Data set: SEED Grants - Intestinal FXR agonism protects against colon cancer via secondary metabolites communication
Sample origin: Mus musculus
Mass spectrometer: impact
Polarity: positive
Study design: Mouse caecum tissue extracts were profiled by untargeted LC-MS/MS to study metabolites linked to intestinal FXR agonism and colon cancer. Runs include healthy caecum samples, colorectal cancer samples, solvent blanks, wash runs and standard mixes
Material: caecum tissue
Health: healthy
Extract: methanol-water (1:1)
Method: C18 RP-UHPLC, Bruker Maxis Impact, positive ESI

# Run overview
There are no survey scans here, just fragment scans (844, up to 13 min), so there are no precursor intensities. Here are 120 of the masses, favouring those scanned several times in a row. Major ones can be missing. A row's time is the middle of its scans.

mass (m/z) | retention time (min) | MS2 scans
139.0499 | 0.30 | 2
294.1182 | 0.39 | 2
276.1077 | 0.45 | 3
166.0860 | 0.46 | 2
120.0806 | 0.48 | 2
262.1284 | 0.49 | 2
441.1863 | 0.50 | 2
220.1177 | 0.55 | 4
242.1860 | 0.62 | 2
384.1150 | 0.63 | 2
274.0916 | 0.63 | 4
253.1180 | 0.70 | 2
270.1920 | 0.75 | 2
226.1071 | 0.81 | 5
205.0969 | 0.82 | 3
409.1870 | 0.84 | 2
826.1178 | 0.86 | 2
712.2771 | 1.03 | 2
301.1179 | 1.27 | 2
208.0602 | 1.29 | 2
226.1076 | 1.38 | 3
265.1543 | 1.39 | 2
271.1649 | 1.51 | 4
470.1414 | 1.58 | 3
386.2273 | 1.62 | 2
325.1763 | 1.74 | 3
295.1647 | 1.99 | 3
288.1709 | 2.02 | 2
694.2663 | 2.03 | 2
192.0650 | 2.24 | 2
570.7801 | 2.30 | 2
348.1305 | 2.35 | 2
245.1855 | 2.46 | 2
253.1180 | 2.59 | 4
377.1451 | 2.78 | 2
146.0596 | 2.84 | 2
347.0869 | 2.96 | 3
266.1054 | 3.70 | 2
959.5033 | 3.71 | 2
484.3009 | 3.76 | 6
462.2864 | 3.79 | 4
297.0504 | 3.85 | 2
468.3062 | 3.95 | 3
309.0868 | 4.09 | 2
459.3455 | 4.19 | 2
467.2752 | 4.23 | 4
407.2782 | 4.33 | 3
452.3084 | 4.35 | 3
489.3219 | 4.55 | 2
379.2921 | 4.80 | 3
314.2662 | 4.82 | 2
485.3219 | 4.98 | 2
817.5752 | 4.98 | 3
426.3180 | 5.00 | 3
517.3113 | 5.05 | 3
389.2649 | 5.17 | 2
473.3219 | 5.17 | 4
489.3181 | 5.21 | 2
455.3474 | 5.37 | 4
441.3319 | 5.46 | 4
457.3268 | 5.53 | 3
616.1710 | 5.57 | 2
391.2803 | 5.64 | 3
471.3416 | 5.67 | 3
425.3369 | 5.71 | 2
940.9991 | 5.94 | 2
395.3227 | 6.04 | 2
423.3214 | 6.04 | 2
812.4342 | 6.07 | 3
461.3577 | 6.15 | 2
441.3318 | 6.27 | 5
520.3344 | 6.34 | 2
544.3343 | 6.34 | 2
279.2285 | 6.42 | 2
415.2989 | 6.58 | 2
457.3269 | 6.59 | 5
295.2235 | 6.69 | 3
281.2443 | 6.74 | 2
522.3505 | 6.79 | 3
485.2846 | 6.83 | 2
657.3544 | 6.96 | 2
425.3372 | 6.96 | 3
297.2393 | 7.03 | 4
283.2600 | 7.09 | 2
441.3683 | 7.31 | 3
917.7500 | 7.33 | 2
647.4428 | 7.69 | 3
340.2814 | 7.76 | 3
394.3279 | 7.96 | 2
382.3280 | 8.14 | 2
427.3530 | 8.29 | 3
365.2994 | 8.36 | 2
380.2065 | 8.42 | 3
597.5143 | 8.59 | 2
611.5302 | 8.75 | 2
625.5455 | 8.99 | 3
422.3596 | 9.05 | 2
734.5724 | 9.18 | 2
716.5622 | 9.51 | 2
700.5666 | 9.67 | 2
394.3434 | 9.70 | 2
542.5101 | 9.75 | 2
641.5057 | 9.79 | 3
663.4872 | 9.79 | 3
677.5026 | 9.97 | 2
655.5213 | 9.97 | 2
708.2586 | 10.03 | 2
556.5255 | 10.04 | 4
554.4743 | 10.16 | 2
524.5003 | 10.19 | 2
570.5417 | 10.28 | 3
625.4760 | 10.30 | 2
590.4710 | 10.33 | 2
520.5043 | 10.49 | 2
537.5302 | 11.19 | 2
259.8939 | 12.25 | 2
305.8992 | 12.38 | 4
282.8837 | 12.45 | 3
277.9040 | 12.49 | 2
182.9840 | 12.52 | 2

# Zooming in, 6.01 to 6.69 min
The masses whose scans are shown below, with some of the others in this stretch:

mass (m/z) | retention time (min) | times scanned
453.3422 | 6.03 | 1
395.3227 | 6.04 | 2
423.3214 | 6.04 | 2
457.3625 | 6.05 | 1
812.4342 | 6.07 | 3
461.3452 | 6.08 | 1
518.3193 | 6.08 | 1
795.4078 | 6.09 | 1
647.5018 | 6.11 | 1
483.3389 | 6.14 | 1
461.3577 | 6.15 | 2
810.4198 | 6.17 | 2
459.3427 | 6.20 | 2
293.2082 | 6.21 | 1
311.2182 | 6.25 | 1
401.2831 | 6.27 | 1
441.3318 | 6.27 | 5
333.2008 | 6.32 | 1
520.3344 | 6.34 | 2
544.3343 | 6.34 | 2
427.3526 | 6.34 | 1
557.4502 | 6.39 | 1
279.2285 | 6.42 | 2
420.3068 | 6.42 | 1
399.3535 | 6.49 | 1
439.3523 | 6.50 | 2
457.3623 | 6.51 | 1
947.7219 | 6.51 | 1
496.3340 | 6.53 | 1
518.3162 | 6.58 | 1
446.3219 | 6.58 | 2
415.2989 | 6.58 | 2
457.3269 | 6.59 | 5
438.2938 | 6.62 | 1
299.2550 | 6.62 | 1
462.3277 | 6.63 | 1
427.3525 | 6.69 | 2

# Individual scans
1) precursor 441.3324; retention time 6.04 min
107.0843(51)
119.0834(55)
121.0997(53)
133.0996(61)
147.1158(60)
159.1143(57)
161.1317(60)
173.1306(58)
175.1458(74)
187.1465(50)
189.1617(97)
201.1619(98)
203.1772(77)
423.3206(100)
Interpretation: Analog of 9-acetyl-17-hydroxy-10,14-dimethyl-20-oxahexacyclo[11.9.0.0<2,10>.0<4,9>.0<14, 19>.0<19,21>]docosane (CC(=O)C12CCCCC1CC1C3CC4OC45CC(O)CCC5(C)C3CCC12C); mass difference +54.0470, +C4H6. (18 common, 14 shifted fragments) That gives C29H44O3 ([M+H]+). The link is tentative.
Peaks: 423.3206 C29H43O2+ (loss of H2O); 203.1772 C15H23+; 201.1619 C15H21+; 189.1617 C14H21+; 187.1465 C14H19+; 175.1458 C13H19+; 173.1306 C13H17+; 161.1317 C12H17+; 159.1143 C12H15+; 147.1158 C11H15+; 133.0996 C10H13+; 121.0997 C9H13+; 119.0834 C9H11+; 107.0843 C8H11+

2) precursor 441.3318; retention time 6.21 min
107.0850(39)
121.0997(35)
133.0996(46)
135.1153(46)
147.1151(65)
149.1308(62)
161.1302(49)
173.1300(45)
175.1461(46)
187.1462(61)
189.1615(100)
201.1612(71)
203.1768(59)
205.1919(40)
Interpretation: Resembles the [M+H-2H2O]+ spectrum of a known compound (CC(CCC(O)C(C)C(=O)O)C1CCC2C3C(O)CC4CC(O)CCC4(C)C3CCC12C, m/z 415.3207); the precursor differs by +C2H2. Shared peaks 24, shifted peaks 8. Ion formula C29H45O3+. The scaffold is a hypothesis.
Peaks: 203.1768 C15H23+; 201.1612 C15H21+; 189.1615 C14H21+; 187.1462 C14H19+; 175.1461 C13H19+; 173.1300 C13H17+; 161.1302 C12H17+; 149.1308 C11H17+; 147.1151 C11H15+; 135.1153 C10H15+; 133.0996 C10H13+; 121.0997 C9H13+; 107.0850 C8H11+

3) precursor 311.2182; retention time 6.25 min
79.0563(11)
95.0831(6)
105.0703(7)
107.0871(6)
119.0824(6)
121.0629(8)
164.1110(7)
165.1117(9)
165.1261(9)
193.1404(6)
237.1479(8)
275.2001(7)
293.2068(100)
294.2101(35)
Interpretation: Ion C18H31O4+, likely [M+H]+ of C18H30O4; structure open.
Peaks: 293.2068 C18H29O3+ (loss of H2O); 275.2001 C18H27O2+ (loss of 2 H2O); 237.1479 C14H21O3+ (loss of C4H10O); 193.1404 C9H21O4+; 165.1261 C11H17O+; 165.1117 C7H17O4+; 121.0629 C8H9O+; 105.0703 C8H9+

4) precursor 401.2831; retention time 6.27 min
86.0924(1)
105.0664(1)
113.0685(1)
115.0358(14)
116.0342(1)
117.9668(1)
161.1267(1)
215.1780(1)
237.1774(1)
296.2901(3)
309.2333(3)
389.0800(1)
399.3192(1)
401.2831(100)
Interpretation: Composition C29H37O+; not identified further. Possibly formed in the source.

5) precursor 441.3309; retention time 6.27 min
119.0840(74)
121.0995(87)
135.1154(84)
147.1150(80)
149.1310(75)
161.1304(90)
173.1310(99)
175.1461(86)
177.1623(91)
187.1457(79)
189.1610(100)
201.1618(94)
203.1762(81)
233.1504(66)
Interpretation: Composition C29H45O3+; not identified further.
Peaks: 233.1504 C15H21O2+; 203.1762 C15H23+; 201.1618 C15H21+; 189.1610 C14H21+; 187.1457 C14H19+; 177.1623 C13H21+; 175.1461 C13H19+; 173.1310 C13H17+; 161.1304 C12H17+; 149.1310 C11H17+; 147.1150 C11H15+; 135.1154 C10H15+; 121.0995 C9H13+; 119.0840 C9H11+

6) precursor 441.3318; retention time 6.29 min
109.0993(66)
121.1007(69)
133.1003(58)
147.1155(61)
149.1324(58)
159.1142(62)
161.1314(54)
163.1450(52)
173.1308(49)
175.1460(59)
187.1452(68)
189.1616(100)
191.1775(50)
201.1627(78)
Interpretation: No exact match. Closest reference: arjunic acid, CC1(C)CCC2(C(=O)O)CCC3(C)C(=CCC4C5(C)CC(O)C(O)C(C)(C)C5CCC43C)C2C1O ([M+H-H2O]+ 471.3469), shifted by -30.0106 (-CH2O). (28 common, 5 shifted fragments) That gives C29H45O3+. The link is tentative.
Peaks: 201.1627 C15H21+; 191.1775 C14H23+; 189.1616 C14H21+; 187.1452 C14H19+; 175.1460 C13H19+; 173.1308 C13H17+; 161.1314 C12H17+; 159.1142 C12H15+; 149.1324 C11H17+; 147.1155 C11H15+; 133.1003 C10H13+; 121.1007 C9H13+; 109.0993 C8H13+

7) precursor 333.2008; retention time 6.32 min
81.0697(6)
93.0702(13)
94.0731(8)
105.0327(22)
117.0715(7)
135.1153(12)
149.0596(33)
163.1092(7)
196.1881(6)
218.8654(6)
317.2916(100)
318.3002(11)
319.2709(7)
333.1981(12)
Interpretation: Appears at about the same time as scan 3, and the two masses fit one molecule, C18H30O4, as [M+H]+ there and [M+Na]+ here. The ion is then C18H30NaO4+.

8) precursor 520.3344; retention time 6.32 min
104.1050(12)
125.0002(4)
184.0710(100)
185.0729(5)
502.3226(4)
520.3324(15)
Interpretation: lysophosphatidylcholine; LPC 18:2; C26H50NO7P; [M+H]+.
Peaks: 520.3324 precursor; 502.3226 C26H49NO6P+ (loss of H2O); 184.0710 C5H15NO4P+; 125.0002 C2H6O4P+; 104.1050 C5H14NO+

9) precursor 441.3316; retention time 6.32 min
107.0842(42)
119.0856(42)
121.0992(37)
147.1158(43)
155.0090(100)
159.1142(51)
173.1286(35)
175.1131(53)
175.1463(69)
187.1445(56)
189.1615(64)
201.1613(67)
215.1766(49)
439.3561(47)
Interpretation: Tentative composition C29H45O3+.
Peaks: 215.1766 C16H23+; 201.1613 C15H21+; 189.1615 C14H21+; 175.1463 C13H19+; 159.1142 C12H15+; 147.1158 C11H15+; 121.0992 C9H13+; 119.0856 C9H11+; 107.0842 C8H11+

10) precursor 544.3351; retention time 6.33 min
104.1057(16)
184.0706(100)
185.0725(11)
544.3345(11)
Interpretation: lysophosphatidylcholine; LPC 20:4; C28H50NO7P; [M+H]+. The chain is known only by its carbons and double bonds.
Peaks: 544.3345 precursor; 184.0706 C5H15NO4P+; 104.1057 C5H14NO+

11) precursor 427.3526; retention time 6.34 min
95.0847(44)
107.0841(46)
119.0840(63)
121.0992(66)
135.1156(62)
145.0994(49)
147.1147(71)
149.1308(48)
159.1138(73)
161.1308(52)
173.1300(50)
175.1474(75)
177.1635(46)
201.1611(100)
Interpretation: Composition C29H47O2+; not identified further.
Peaks: 201.1611 C15H21+; 177.1635 C13H21+; 175.1474 C13H19+; 173.1300 C13H17+; 161.1308 C12H17+; 149.1308 C11H17+; 147.1147 C11H15+; 145.0994 C11H13+; 135.1156 C10H15+; 121.0992 C9H13+; 119.0840 C9H11+; 107.0841 C8H11+; 95.0847 C7H11+

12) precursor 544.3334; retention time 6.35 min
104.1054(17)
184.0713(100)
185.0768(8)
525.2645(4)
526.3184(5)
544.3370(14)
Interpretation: Level 3: LPC 20:4 | C28H50NO7P | [M+H]+.
Peaks: 544.3370 precursor; 184.0713 C5H15NO4P+; 104.1054 C5H14NO+

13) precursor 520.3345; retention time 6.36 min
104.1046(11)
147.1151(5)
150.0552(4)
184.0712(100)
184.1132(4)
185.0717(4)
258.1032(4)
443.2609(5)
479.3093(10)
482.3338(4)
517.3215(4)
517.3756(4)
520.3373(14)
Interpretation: Tentatively the lipid LPC 18:2 (C26H50NO7P, [M+H]+).
Peaks: 520.3373 precursor; 479.3093 C24H48O7P+ (loss of C2H3N); 184.1132 C13H14N+; 184.0712 C5H15NO4P+; 150.0552 C8H8NO2+; 147.1151 C11H15+; 104.1046 C5H14NO+

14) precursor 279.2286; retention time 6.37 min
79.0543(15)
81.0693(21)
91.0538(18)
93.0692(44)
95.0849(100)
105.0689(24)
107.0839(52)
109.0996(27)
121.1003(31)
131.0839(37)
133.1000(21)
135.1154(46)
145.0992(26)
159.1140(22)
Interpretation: Composition C18H31O2+; not identified further. A better scan would help confirm this.
Peaks: 145.0992 C11H13+; 135.1154 C10H15+; 133.1000 C10H13+; 131.0839 C10H11+; 121.1003 C9H13+; 109.0996 C8H13+; 107.0839 C8H11+; 105.0689 C8H9+; 95.0849 C7H11+; 93.0692 C7H9+; 91.0538 C7H7+; 81.0693 C6H9+; 79.0543 C6H7+

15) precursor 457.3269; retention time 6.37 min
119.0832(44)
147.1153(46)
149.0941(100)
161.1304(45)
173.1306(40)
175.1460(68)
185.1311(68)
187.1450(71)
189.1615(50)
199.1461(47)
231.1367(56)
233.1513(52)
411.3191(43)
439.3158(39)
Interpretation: Ion C29H45O4+, likely [M+H]+ of C29H44O4; structure open.
Peaks: 439.3158 C29H43O3+ (loss of H2O); 411.3191 C28H43O2+ (loss of CH2O2); 233.1513 C15H21O2+; 231.1367 C15H19O2+; 199.1461 C15H19+; 189.1615 C14H21+; 185.1311 C14H17+; 175.1460 C13H19+; 173.1306 C13H17+; 161.1304 C12H17+; 149.0941 C10H13O+; 147.1153 C11H15+; 119.0832 C9H11+
Possible structures for C29H44O4 [M+H]+ (probability): 0.11 30-Norhederagenin, C=C1CCC2(C(=O)O)CCC3(C)C(=CCC4C5(C)CCC(O)C(C)(CO)C5CCC43C)C2C1; 0.04 CC(C)=CCCC1=C2C(CC3(C)C2CC(O)C2C4(C)CCC(O)C(C)C4CCC23C)OC1=O; 0.85 none of these

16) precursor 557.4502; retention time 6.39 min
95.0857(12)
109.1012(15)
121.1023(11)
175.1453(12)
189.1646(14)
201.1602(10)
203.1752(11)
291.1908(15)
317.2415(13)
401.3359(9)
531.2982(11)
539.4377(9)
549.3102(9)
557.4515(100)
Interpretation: Tentative composition C36H61O4+. A better scan would help confirm this.
Peaks: 557.4515 precursor; 539.4377 C36H59O3+ (loss of H2O); 401.3359 C27H45O2+; 291.1908 C18H27O3+; 189.1646 C14H21+; 175.1453 C13H19+; 121.1023 C9H13+; 109.1012 C8H13+; 95.0857 C7H11+

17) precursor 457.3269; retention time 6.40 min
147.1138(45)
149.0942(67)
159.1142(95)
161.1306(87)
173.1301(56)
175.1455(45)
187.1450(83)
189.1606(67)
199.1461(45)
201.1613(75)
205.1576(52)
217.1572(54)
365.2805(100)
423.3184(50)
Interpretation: Ion C29H45O4+, likely [M+H]+ of C29H44O4; structure open.
Peaks: 365.2805 C26H37O+ (loss of C3H8O3); 217.1572 C15H21O+; 205.1576 C14H21O+; 201.1613 C15H21+; 199.1461 C15H19+; 175.1455 C13H19+; 173.1301 C13H17+; 161.1306 C12H17+; 159.1142 C12H15+; 149.0942 C10H13O+
Possible structures for C29H44O4 [M+H]+ (probability): 0.14 30-Norhederagenin, C=C1CCC2(C(=O)O)CCC3(C)C(=CCC4C5(C)CCC(O)C(C)(CO)C5CCC43C)C2C1; 0.03 CC1=C2C3=CCC4C5(C)CC(O)C(O)C(C)C5CCC4(C)C3(C)CCC2(C(=O)O)CCC1C; 0.83 none of these

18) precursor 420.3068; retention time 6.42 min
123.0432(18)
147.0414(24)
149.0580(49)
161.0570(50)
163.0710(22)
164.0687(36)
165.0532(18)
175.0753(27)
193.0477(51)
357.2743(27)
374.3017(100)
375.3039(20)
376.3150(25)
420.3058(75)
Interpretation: Ion C25H42NO4+, likely [M+H]+ of C25H41NO4; structure open. A better scan would help confirm this.
Peaks: 420.3058 precursor; 376.3150 C24H42NO2+ (loss of CO2); 374.3017 C24H40NO2+ (loss of CH2O2); 357.2743 C24H37O2+ (loss of CH5NO2); 193.0477 C10H9O4+; 175.0753 C11H11O2+; 165.0532 C9H9O3+; 164.0687 C9H10NO2+; 149.0580 C9H9O2+; 123.0432 C7H7O2+
Possible structures for C25H41NO4 [M+H]+ (probability): 0.14 CCCCCCCCCCCCCCCC1NC(C(=O)O)Cc2cc(O)c(O)cc21 (in silico); 0.86 none of these

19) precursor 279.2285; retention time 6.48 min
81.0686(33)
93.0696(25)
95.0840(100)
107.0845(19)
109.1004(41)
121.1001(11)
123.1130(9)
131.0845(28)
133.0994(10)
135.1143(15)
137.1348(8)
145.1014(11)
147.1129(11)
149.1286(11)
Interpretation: Likely the lipid FA 18:3 (C18H30O2, [M+H]+).
Peaks: 145.1014 C11H13+; 135.1143 C10H15+; 133.0994 C10H13+; 131.0845 C10H11+; 121.1001 C9H13+; 109.1004 C8H13+; 107.0845 C8H11+; 95.0840 C7H11+; 93.0696 C7H9+; 81.0686 C6H9+

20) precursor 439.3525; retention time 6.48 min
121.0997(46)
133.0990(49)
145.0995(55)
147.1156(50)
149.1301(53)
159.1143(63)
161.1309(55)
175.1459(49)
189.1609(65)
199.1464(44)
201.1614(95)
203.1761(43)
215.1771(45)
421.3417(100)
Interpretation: Composition C30H47O2+; not identified further. A better scan would help confirm this.
Peaks: 421.3417 C30H45O+ (loss of H2O); 215.1771 C16H23+; 203.1761 C15H23+; 201.1614 C15H21+; 199.1464 C15H19+; 189.1609 C14H21+; 175.1459 C13H19+; 161.1309 C12H17+; 159.1143 C12H15+; 149.1301 C11H17+; 147.1156 C11H15+; 145.0995 C11H13+; 133.0990 C10H13+; 121.0997 C9H13+

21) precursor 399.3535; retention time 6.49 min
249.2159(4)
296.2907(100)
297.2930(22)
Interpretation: Ion C23H47N2O3+, likely [M+H]+ of C23H46N2O3; structure open.
Peaks: 296.2907 C19H38NO+; 249.2159 C12H29N2O3+
Possible structures for C23H46N2O3 [M+H]+ (probability): 0.49 pendecamaine, CCCCCCCCCCCCCCCC(=O)NCCC[N+](C)(C)CC(=O)[O-]; 0.51 none of these

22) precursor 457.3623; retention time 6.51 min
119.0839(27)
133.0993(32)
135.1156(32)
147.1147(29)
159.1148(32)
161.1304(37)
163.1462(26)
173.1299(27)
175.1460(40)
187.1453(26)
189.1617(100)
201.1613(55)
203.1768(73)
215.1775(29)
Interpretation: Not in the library, but it fragments like Soyaspongenol C (CC1(C)C=CC2(C)CCC3(C)C(=CCC4C5(C)CCC(O)C(C)(CO)C5CCC43C)C2C1) offset by +15.9949 = +O. 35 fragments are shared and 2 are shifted. Likely C30H48O3, observed as [M+H]+. Most simply an extra oxygen (hydroxylated or oxidized form), position undetermined. Treat the relationship as a lead only.
Peaks: 215.1775 C16H23+; 203.1768 C15H23+; 201.1613 C15H21+; 189.1617 C14H21+; 187.1453 C14H19+; 175.1460 C13H19+; 173.1299 C13H17+; 163.1462 C12H19+; 161.1304 C12H17+; 159.1148 C12H15+; 147.1147 C11H15+; 135.1156 C10H15+; 133.0993 C10H13+; 119.0839 C9H11+

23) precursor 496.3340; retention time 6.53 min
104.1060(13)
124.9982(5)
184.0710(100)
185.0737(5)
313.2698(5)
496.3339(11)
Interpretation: [M+H]+ of LPC 16:0, C24H50NO7P (rule-based lipid annotation). Branching and the place of the chain on the backbone are not determined.
Peaks: 496.3339 precursor; 313.2698 C19H37O3+; 184.0710 C5H15NO4P+; 124.9982 C2H6O4P+; 104.1060 C5H14NO+

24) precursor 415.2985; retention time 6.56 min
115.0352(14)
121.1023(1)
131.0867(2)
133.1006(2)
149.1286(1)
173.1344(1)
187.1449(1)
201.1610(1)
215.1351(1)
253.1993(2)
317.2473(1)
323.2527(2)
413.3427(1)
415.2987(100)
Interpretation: Ion C21H44NaO6+, likely [M+Na]+ of C21H44O6; structure open. A better scan would help confirm this.
Peaks: 415.2987 precursor; 323.2527 C18H36NaO3+ (loss of C3H8O3); 133.1006 C10H13+; 131.0867 C10H11+; 121.1023 C9H13+; 115.0352 C3H8NaO3+

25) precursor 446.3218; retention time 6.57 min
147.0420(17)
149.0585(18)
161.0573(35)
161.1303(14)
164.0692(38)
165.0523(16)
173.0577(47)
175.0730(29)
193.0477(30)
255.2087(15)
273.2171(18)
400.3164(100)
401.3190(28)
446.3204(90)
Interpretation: Composition C27H44NO4+; not identified further.
Peaks: 446.3204 precursor; 400.3164 C26H42NO2+ (loss of CH2O2); 273.2171 C19H29O+; 255.2087 C19H27+; 193.0477 C10H9O4+; 175.0730 C11H11O2+; 173.0577 C11H9O2+; 165.0523 C9H9O3+; 164.0692 C9H10NO2+; 161.1303 C12H17+; 161.0573 C10H9O2+; 149.0585 C9H9O2+; 147.0420 C9H7O2+

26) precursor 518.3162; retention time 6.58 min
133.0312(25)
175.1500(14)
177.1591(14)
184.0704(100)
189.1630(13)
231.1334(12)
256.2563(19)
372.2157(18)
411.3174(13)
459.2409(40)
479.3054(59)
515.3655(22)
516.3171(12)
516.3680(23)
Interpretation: Appears at about the same time as scan 23, and the two masses fit one molecule, C24H50NO7P, as [M+H]+ there and [M+Na]+ here. So this ion is probably C24H50NNaO7P+.
Peaks: 459.2409 C21H41NaO7P+ (loss of C3H9N); 411.3174 C21H48O5P+; 372.2157 C15H35NO7P+; 189.1630 C14H21+

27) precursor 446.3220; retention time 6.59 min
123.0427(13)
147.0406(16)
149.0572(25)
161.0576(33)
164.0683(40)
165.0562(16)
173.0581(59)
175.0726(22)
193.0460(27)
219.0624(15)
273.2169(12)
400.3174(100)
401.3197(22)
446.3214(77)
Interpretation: Composition C27H44NO4+; not identified further.
Peaks: 446.3214 precursor; 400.3174 C26H42NO2+ (loss of CH2O2); 273.2169 C19H29O+; 219.0624 C12H11O4+; 175.0726 C11H11O2+; 173.0581 C11H9O2+; 164.0683 C9H10NO2+; 161.0576 C10H9O2+; 149.0572 C9H9O2+; 123.0427 C7H7O2+

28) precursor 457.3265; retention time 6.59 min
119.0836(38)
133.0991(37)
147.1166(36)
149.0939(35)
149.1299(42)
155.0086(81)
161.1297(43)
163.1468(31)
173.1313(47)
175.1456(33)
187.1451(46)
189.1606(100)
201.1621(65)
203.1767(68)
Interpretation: Composition C29H45O4+; not identified further.
Peaks: 203.1767 C15H23+; 201.1621 C15H21+; 189.1606 C14H21+; 187.1451 C14H19+; 175.1456 C13H19+; 173.1313 C13H17+; 163.1468 C12H19+; 149.0939 C10H13O+; 147.1166 C11H15+; 133.0991 C10H13+; 119.0836 C9H11+

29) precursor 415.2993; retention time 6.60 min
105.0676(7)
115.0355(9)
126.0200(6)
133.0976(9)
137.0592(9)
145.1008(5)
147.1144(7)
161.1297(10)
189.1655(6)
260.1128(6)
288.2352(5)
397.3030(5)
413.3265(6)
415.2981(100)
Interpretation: Tentative composition C21H44NaO6+. A better scan would help confirm this.

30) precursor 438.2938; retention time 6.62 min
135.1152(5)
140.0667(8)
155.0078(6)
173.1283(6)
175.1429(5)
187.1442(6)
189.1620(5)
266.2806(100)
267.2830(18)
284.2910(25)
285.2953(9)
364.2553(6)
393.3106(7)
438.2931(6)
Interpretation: Ion C21H45NO6P+, likely [M+H]+ of C21H44NO6P; structure open. Class: Glycerophospholipids.
Peaks: 438.2931 precursor; 364.2553 C18H39NO4P+ (loss of C3H6O2); 284.2910 C18H38NO+; 266.2806 C18H36N+; 189.1620 C14H21+; 155.0078 C3H8O5P+; 135.1152 C10H15+

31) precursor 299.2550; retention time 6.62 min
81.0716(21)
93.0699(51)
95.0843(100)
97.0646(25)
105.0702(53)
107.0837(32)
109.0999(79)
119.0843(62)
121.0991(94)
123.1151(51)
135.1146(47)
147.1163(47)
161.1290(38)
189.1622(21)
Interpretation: Composition C18H35O3+; not identified further.
Peaks: 147.1163 C11H15+; 135.1146 C10H15+; 123.1151 C9H15+; 121.0991 C9H13+; 119.0843 C9H11+; 109.0999 C8H13+; 107.0837 C8H11+; 105.0702 C8H9+; 97.0646 C6H9O+; 95.0843 C7H11+; 93.0699 C7H9+

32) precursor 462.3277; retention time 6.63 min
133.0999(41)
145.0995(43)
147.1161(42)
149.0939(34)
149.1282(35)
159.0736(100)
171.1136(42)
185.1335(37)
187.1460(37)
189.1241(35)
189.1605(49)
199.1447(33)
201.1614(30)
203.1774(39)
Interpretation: Tentatively the lipid FA 20:4 amide of citrulline (C26H43N3O4, [M+H]+).
Peaks: 203.1774 C15H23+; 201.1614 C15H21+; 199.1447 C10H19N2O2+; 189.1605 C9H21N2O2+; 189.1241 C8H17N2O3+; 187.1460 C14H19+; 185.1335 C14H17+; 171.1136 C8H15N2O2+; 149.1282 C6H17N2O2+; 147.1161 C11H15+; 145.0995 C11H13+; 133.0999 C10H13+

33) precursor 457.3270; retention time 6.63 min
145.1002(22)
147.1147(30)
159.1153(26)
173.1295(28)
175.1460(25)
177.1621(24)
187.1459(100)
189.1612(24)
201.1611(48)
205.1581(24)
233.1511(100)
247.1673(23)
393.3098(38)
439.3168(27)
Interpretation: Ion C29H45O4+, likely [M+H]+ of C29H44O4; structure open.
Peaks: 439.3168 C29H43O3+ (loss of H2O); 393.3098 C28H41O+ (loss of CH2O2 + H2O); 247.1673 C16H23O2+; 233.1511 C15H21O2+; 205.1581 C14H21O+; 201.1611 C15H21+; 189.1612 C14H21+; 187.1459 C14H19+; 177.1621 C13H21+; 175.1460 C13H19+; 159.1153 C12H15+; 147.1147 C11H15+; 145.1002 C11H13+
Possible structures for C29H44O4 [M+H]+ (probability): 0.14 30-Norhederagenin, C=C1CCC2(C(=O)O)CCC3(C)C(=CCC4C5(C)CCC(O)C(C)(CO)C5CCC43C)C2C1; 0.04 CC1CCCC2(C(=O)O)CCC3(C)C(=CCC4C5(C)CC(O)C(=O)C(C)(C)C5CCC43C)C12; 0.82 none of these

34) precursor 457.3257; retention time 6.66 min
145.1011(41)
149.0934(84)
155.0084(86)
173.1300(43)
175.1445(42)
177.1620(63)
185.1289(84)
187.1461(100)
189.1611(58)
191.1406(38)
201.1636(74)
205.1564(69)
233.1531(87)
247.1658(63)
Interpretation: Ion C29H45O4+, likely [M+H]+ of C29H44O4; structure open.
Peaks: 247.1658 C16H23O2+; 233.1531 C15H21O2+; 205.1564 C14H21O+; 201.1636 C15H21+; 191.1406 C13H19O+; 189.1611 C14H21+; 187.1461 C14H19+; 177.1620 C13H21+; 173.1300 C13H17+; 145.1011 C11H13+
Possible structures for C29H44O4 [M+H]+ (probability): 0.13 30-Norhederagenin, C=C1CCC2(C(=O)O)CCC3(C)C(=CCC4C5(C)CCC(O)C(C)(CO)C5CCC43C)C2C1; 0.04 CC1CCCC2(C(=O)O)CCC3(C)C(=CCC4C5(C)CC(O)C(=O)C(C)(C)C5CCC43C)C12; 0.83 none of these

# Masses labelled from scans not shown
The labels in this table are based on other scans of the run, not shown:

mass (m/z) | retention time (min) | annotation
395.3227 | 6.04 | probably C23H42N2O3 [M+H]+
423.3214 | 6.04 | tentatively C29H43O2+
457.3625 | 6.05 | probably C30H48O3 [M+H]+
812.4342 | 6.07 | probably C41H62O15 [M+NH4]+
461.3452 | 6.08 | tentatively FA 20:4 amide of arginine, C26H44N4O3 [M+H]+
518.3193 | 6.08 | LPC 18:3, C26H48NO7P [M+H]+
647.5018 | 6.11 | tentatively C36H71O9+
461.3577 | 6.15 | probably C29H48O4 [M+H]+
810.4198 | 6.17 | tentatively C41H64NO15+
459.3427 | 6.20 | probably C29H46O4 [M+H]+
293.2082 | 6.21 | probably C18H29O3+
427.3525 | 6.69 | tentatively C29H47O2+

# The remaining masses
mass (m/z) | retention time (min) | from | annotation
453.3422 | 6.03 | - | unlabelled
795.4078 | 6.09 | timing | probably [M+H]+ of the molecule that gives 812.4342 (C41H62O15)
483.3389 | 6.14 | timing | probably [M+Na]+ of the molecule that gives 461.3577 (C29H48O4)
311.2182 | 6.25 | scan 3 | probably C18H30O4 [M+H]+
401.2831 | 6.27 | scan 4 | probably C29H37O+
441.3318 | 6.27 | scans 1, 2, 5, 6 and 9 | probably C29H44O3 [M+H]+
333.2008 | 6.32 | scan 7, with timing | probably [M+Na]+ of the molecule that gives 311.2182 (C18H30O4)
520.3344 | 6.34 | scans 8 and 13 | LPC 18:2, C26H50NO7P [M+H]+
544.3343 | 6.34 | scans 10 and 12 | LPC 20:4, C28H50NO7P [M+H]+
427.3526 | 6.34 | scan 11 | C29H47O2+
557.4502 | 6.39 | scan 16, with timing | probably [2M+H]+ of the molecule that gives 279.2285 (likely FA 18:3)
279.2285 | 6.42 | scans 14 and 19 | likely FA 18:3, C18H30O2 [M+H]+
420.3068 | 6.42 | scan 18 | probably C25H41NO4 [M+H]+
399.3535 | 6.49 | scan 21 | probably C23H46N2O3 [M+H]+
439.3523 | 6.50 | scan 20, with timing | probably [M+H-H2O]+ of the molecule that gives 457.3623 (C30H48O3)
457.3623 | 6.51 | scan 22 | probably C30H48O3 [M+H]+
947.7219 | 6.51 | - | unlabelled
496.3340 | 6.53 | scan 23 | LPC 16:0, C24H50NO7P [M+H]+
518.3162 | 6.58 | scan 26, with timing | probably [M+Na]+ of the molecule that gives 496.3340 (LPC 16:0)
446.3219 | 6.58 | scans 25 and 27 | C27H44NO4+
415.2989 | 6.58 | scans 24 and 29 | probably C21H44O6 [M+Na]+
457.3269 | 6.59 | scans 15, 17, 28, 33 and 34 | probably C29H44O4 [M+H]+
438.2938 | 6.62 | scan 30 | probably C21H44NO6P [M+H]+
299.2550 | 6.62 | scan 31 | C18H35O3+
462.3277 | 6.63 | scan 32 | tentatively FA 20:4 amide of citrulline, C26H43N3O4 [M+H]+

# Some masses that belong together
- At 6.07 min, 2 masses probably come from one molecule, C41H62O15: 812.4342 [M+NH4]+ and 795.4078 [M+H]+.
- At 6.15 min, 2 masses probably come from one molecule, C29H48O4: 461.3577 [M+H]+ and 483.3389 [M+Na]+.
- At 6.25 min, 2 masses probably come from one molecule, C18H30O4: 311.2182 [M+H]+ and 333.2008 [M+Na]+.
- At 6.42 min, 2 masses probably come from one molecule, likely FA 18:3 (C18H30O2): 279.2285 [M+H]+ and 557.4502 [2M+H]+.
- At 6.51 min, 2 masses probably come from one molecule, C30H48O3: 457.3623 [M+H]+ and 439.3523 [M+H-H2O]+.
- At 6.53 min, 2 masses probably come from one molecule, LPC 16:0 (C24H50NO7P): 496.3340 [M+H]+ and 518.3162 [M+Na]+.